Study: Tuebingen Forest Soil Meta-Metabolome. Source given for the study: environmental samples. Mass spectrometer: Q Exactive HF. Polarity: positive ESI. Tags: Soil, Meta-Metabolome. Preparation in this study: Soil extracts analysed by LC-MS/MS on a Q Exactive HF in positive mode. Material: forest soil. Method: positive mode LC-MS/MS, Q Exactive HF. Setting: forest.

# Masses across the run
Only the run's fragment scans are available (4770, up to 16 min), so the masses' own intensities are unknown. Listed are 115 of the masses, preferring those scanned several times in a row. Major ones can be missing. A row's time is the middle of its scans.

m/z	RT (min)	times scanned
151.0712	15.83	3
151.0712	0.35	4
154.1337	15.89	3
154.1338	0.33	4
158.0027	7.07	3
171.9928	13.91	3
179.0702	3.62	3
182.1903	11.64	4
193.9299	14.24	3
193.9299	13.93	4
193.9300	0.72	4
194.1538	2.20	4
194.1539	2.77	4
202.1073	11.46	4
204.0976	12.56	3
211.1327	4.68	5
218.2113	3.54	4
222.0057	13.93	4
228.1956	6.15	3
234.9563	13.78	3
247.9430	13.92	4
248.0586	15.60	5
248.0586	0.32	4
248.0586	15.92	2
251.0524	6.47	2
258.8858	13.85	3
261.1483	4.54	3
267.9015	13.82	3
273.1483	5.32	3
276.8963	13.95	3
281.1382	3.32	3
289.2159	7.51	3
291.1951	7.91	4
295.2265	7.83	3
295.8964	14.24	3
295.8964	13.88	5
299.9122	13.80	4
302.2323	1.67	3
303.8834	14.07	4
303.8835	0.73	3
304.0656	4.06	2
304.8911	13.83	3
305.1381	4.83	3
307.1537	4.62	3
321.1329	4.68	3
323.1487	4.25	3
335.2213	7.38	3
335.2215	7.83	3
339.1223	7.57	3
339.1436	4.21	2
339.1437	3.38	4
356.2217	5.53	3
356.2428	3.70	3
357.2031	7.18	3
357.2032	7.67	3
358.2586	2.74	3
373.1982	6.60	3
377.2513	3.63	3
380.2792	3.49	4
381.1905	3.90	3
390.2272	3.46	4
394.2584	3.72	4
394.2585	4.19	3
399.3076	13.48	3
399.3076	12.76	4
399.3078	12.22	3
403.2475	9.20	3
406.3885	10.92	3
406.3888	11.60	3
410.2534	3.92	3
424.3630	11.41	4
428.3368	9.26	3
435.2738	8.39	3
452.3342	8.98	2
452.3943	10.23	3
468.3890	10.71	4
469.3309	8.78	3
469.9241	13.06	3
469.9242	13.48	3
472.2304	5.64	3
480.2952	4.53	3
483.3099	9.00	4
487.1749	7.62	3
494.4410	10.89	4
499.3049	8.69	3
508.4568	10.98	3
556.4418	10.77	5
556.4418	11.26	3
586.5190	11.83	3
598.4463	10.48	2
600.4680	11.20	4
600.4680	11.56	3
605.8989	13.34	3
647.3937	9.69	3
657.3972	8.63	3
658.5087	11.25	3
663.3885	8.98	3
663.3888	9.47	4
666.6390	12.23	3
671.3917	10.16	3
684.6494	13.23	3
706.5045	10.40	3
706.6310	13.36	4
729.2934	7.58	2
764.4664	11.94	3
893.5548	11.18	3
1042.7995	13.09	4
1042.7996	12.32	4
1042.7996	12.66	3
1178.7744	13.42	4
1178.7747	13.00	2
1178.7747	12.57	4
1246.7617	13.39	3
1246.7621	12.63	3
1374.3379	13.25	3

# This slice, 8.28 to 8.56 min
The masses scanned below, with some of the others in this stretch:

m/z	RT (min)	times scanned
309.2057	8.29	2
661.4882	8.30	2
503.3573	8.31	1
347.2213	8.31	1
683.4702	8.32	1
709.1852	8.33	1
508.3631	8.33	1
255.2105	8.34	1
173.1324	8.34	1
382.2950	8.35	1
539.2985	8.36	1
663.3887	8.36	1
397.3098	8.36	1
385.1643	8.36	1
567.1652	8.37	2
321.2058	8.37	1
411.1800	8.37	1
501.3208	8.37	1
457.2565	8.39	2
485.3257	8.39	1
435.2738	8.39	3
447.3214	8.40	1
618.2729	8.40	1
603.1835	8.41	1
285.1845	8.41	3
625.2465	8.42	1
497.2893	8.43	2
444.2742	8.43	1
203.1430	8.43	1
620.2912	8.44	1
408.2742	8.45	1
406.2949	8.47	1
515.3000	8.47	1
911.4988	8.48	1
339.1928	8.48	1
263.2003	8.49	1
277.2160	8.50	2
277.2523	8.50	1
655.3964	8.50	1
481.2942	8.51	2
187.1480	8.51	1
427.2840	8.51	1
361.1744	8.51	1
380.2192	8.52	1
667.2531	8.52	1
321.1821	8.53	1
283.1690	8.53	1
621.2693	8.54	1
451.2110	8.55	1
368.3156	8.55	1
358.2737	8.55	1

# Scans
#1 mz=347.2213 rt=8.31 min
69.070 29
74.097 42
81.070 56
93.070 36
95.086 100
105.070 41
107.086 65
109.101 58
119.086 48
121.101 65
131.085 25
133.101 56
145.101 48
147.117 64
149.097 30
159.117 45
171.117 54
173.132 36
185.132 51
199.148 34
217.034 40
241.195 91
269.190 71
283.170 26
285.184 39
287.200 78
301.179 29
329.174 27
Fragments: 287.200 C19H27O2+, 269.190 C19H25O+, 241.195 C18H25+, 109.101 C8H13+, 107.086 C8H11+, 95.086 C7H11+. Ion formula C21H31O4+; adduct and structure open.

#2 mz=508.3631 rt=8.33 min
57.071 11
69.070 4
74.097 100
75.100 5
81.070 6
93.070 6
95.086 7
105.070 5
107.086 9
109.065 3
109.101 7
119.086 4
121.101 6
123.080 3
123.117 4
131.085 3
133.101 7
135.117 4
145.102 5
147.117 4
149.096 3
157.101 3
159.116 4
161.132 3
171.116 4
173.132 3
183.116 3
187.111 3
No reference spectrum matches. Formula: undetermined. Small ions: 109.101 C8H13+, 107.086 C8H11+, 95.086 C7H11+, 93.070 C7H9+.

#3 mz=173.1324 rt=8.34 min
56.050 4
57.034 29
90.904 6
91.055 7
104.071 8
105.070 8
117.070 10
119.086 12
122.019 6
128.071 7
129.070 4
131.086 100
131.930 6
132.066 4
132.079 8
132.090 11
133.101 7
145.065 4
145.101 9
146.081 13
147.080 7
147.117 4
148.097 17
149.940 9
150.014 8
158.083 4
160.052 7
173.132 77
Assigned product ions: 119.086 C9H11+, 117.070 C9H9+, 105.070 C8H9+. Ion formula C13H17+; adduct and structure open.

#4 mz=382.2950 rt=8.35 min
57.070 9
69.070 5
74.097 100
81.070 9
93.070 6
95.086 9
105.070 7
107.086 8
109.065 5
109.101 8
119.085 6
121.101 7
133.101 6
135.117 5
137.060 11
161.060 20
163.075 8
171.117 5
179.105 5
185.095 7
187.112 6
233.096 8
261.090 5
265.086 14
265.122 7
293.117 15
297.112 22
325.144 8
Assigned product ions: 161.060 C10H9O2+, 137.060 C8H9O2+, 57.070 C4H9+. Ion formula C22H40NO4+; adduct and structure open.

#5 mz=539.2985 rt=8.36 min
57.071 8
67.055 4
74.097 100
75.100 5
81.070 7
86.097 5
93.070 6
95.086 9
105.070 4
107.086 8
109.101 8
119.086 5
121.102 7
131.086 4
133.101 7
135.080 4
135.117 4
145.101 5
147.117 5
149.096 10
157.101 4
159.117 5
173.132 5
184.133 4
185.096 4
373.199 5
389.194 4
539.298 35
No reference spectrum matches. Formula: undetermined. Small ions: 109.101 C8H13+, 107.086 C8H11+, 95.086 C7H11+, 93.070 C7H9+.

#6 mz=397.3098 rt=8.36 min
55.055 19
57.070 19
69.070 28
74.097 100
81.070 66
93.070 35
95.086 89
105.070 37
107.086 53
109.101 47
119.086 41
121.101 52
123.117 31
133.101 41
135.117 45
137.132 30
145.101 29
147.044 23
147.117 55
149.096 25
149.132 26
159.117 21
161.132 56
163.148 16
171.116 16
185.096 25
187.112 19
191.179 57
Fragment formulas: 95.086 C7H11+, 81.070 C6H9+. Best ion formula, uncertain: C27H41O2+.

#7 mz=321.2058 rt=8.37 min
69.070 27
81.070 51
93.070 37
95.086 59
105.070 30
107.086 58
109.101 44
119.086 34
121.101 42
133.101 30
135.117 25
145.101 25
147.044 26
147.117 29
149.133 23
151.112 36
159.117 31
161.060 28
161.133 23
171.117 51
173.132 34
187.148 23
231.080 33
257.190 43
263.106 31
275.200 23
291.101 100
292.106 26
Fragments: 109.101 C8H13+, 107.086 C8H11+, 95.086 C7H11+, 81.070 C6H9+. C19H29O4+; most likely C19H28O4 as [M+H]+. No structure assigned.
Possible structures for C19H28O4 [M+H]+ (probability): CC1(C(=O)O)CCCC2(C)C3CCC4(O)CC3(CCC12)CC4=O: 0.09; 3-HYDROXY-4-(SUCCIN-2-YL)-CARYOLANE delta-LACTONE, CC12CCC3C(CC3(C)C)C3(C1)OC(=O)CC(C(=O)O)C3CC2: 0.03; CC1(C(=O)O)CCCC2(C)C3CCC4CC3(CCC12)CC(=O)O4: 0.03; none of these: 0.85

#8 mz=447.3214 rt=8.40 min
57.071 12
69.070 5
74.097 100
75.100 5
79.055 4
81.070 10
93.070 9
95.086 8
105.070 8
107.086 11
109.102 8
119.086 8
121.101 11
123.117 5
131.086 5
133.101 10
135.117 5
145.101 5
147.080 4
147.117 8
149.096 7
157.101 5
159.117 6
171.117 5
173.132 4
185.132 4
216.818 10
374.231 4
Assigned ions: 107.086 C8H11+, 81.070 C6H9+, 74.097 C4H12N+, 57.071 C4H9+. Best ion formula, uncertain: C26H43N2O4+.

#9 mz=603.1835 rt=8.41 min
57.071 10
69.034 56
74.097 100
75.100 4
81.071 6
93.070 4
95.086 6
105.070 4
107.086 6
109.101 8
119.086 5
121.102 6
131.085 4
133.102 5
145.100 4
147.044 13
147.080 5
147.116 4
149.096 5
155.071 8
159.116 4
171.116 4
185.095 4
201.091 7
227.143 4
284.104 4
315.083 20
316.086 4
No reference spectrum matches. Formula: undetermined. Small ions: 147.080 C10H11O+, 109.101 C8H13+, 107.086 C8H11+, 95.086 C7H11+.

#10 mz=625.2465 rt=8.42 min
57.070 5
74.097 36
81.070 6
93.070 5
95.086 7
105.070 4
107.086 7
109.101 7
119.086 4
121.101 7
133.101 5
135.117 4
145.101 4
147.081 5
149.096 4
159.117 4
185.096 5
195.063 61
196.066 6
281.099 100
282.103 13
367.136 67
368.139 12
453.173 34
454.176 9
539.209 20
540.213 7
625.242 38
Peaks explained: 367.136 C16H24NaO8+, 281.099 C12H18NaO6+, 195.063 C8H12NaO4+. [M+Na]+ of C28H42O14; best candidate, uncertain: CC1CC(=O)OC(C)CC(=O)OC(C)CC(=O)OC(C)CC(=O)OC(C)CC(=O)OC(C)CC(=O)OC(C)CC(=O)O1.
Possible structures for C28H42O14 [M+Na]+ (probability): CC1CC(=O)OC(C)CC(=O)OC(C)CC(=O)OC(C)CC(=O)OC(C)CC(=O)OC(C)CC(=O)OC(C)CC(=O)O1: 0.55; CCC1OC(=O)C(CC)OC(=O)C(CC)OC(=O)C(CC)OC(=O)C(CC)OC(=O)C(CC)OC(=O)C(CC)OC1=O: 0.06; none of these: 0.39

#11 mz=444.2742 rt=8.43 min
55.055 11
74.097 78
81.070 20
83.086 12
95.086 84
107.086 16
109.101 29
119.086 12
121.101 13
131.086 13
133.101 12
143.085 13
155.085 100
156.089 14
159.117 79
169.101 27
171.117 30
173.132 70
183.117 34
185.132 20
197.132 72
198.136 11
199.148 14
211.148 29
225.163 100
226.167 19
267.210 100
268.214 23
Fragments: 267.210 C20H27+, 225.163 C17H21+. Ion formula C26H38NO5+; adduct and structure open.

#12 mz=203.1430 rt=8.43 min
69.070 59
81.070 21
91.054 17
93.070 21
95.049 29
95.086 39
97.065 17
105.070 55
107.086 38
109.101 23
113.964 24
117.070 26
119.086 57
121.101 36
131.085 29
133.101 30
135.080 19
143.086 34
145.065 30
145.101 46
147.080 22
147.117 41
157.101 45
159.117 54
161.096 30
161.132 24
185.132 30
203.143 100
Peaks explained: 157.101 C12H13+, 119.086 C9H11+, 107.086 C8H11+, 105.070 C8H9+, 95.086 C7H11+, 69.070 C5H9+. Ion formula C14H19O+; adduct and structure open.

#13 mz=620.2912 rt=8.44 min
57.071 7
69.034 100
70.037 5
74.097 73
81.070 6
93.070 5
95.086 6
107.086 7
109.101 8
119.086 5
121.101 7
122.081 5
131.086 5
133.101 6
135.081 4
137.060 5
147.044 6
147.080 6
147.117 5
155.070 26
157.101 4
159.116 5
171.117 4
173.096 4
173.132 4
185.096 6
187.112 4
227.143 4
Elutes with scan 10, and the two masses fit one molecule, C28H42O14, as [M+Na]+ there and [M+NH4]+ here. So this ion is probably C28H46NO14+.

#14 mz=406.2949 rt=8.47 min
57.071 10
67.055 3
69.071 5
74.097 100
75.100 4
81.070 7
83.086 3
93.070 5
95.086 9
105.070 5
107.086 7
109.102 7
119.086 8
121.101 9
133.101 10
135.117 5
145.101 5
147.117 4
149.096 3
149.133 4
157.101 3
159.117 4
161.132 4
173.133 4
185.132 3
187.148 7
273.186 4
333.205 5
Ion formula C24H40NO4+; adduct and structure open. Another ion of the same compound would help confirm this.

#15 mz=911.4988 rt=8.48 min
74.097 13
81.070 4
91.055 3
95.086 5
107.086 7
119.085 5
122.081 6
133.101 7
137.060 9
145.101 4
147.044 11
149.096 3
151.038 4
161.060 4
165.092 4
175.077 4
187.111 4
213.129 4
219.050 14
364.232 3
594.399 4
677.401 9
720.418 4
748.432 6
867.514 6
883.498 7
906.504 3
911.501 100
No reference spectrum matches. Formula: undetermined. Small ions: 122.081 C4H12NO3+, 119.085 C9H11+, 107.086 C8H11+, 95.086 C7H11+, 81.070 C6H9+.

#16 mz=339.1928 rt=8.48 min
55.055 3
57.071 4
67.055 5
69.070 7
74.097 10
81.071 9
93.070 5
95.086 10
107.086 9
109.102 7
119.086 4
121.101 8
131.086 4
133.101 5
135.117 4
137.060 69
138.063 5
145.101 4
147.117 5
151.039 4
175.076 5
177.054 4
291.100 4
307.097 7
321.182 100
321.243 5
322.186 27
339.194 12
Fragment formulas: 321.182 C20H26NaO2+, 137.060 C8H9O2+, 109.102 C8H13+, 107.086 C8H11+, 95.086 C7H11+, 81.071 C6H9+. C20H28NaO3+; most likely C20H28O3 as [M+Na]+. No structure assigned.

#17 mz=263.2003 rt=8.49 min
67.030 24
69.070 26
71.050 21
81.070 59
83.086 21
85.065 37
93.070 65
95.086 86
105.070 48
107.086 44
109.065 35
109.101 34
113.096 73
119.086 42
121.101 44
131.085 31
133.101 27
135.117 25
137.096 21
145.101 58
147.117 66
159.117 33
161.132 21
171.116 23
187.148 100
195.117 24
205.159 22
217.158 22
Fragments: 187.148 C14H19+, 113.096 C7H13O+, 105.070 C8H9+, 95.086 C7H11+, 93.070 C7H9+, 81.070 C6H9+. Ion formula C17H27O2+; adduct and structure open.

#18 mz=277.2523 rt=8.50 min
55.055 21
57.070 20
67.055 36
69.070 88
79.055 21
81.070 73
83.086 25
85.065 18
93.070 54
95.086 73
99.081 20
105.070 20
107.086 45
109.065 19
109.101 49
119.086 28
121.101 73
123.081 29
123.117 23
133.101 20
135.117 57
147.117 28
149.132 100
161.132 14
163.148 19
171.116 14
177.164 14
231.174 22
Fragments: 149.132 C11H17+, 109.101 C8H13+, 95.086 C7H11+, 93.070 C7H9+, 81.070 C6H9+, 69.070 C5H9+. Ion formula C19H33O+; adduct and structure open.
Possible structures (probability): CCCCCC(O)C=CC=CCCCCCCCC(C)=O as [M+H-H2O]+ (in silico): 0.12; 5alpha-Androstan-3beta-ol, CC12CCCC1C1CCC3CC(O)CCC3(C)C1CC2 as [M+H]+: 0.03; none of these: 0.85

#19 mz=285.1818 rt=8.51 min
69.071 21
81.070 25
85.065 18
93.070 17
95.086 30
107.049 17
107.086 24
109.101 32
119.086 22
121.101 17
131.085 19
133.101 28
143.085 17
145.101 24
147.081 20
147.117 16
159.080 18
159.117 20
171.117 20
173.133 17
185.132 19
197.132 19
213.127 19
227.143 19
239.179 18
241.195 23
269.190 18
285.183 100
Ion formula C17H26NaO2+; adduct and structure open. Another ion of the same compound would help confirm this.

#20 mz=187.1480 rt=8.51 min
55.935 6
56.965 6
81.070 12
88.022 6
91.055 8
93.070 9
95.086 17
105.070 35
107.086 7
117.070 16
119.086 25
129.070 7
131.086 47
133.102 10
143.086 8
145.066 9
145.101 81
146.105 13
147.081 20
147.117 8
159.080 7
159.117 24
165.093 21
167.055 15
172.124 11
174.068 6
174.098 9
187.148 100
Fragments: 119.086 C9H11+, 105.070 C8H9+, 95.086 C7H11+. Ion formula C14H19+; adduct and structure open.

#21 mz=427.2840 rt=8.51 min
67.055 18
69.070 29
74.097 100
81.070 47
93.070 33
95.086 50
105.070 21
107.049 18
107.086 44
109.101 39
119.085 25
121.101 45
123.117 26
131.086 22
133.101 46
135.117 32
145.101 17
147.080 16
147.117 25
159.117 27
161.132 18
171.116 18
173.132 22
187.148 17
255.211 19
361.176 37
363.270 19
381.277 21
Best ion formula, uncertain: C27H39O4+.

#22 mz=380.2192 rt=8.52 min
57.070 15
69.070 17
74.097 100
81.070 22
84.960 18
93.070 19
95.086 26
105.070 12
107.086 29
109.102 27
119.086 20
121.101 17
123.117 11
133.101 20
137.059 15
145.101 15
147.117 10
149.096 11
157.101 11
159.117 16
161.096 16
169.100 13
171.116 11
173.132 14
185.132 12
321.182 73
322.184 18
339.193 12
Best ion formula, uncertain: C22H31NNaO3+. Another ion of the same compound would help confirm this.

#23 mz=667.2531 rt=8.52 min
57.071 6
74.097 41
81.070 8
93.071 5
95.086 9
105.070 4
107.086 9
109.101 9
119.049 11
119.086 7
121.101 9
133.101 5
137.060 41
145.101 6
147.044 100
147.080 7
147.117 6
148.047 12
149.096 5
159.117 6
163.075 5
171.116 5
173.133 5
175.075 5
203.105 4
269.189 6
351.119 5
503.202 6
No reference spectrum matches. Formula: undetermined. Small ions: 119.086 C9H11+, 109.101 C8H13+, 107.086 C8H11+, 95.086 C7H11+.

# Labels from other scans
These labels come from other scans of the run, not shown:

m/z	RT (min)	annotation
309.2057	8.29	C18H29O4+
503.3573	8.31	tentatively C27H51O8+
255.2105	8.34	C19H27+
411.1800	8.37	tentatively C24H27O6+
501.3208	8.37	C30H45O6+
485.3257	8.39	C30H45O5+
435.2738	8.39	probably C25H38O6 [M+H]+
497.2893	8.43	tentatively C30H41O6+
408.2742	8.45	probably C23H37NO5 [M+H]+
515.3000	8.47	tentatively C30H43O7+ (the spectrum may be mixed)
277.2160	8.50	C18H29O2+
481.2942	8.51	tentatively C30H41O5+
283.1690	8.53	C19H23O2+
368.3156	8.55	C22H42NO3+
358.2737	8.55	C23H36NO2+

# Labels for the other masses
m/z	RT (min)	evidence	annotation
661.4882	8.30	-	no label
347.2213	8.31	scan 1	C21H31O4+
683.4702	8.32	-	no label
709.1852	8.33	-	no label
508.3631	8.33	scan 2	no label
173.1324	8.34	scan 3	C13H17+
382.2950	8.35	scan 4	C22H40NO4+
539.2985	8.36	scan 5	no label
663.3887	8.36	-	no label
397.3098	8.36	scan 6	tentatively C27H41O2+
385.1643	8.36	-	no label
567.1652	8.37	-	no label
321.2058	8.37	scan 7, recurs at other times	probably C19H28O4 [M+H]+ (perhaps background, or a peak's tail)
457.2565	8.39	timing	probably [M+Na]+ of the molecule that gives 435.2738 (C25H38O6)
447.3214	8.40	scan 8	tentatively C26H43N2O4+
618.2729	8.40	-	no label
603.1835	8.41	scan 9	no label
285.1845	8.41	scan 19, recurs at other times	probably C17H26NaO2+ (perhaps background, or a peak's tail)
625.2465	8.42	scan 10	tentatively CC1CC(=O)OC(C)CC(=O)OC(C)CC(=O)OC(C)CC(=O)OC(C)CC(=O)OC(C)CC(=O)OC(C)CC(=O)O1, C28H42O14 [M+Na]+, usually a lab contaminant
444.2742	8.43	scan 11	C26H38NO5+
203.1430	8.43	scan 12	C14H19O+
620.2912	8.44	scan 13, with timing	probably [M+NH4]+ of the molecule that gives 625.2465 (C28H42O14), usually a lab contaminant
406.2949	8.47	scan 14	probably C24H40NO4+
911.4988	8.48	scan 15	no label
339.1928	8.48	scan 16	probably C20H28O3 [M+Na]+
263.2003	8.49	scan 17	C17H27O2+
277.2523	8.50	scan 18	C19H33O+
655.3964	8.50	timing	probably [2M+Na]+ of the molecule that gives 339.1928 (C20H28O3)
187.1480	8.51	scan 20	C14H19+
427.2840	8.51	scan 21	tentatively C27H39O4+
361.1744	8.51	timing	probably [M+2Na-H]+ of the molecule that gives 339.1928 (C20H28O3)
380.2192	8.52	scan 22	tentatively C22H31NNaO3+
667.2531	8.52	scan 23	no label
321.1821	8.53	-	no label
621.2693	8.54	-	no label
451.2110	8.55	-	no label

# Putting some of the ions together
- At 8.39 min, 2 masses probably come from one molecule, C25H38O6: 435.2738 [M+H]+ and 457.2565 [M+Na]+.
- At 8.42 min, 2 masses probably come from one molecule, tentatively CC1CC(=O)OC(C)CC(=O)OC(C)CC(=O)OC(C)CC(=O)OC(C)CC(=O)OC(C)CC(=O)OC(C)CC(=O)O1 (C28H42O14), usually a lab contaminant: 625.2465 [M+Na]+ and 620.2912 [M+NH4]+.
- At 8.48 min, 3 masses probably come from one molecule, C20H28O3: 339.1928 [M+Na]+, 361.1744 [M+2Na-H]+ and 655.3964 [2M+Na]+.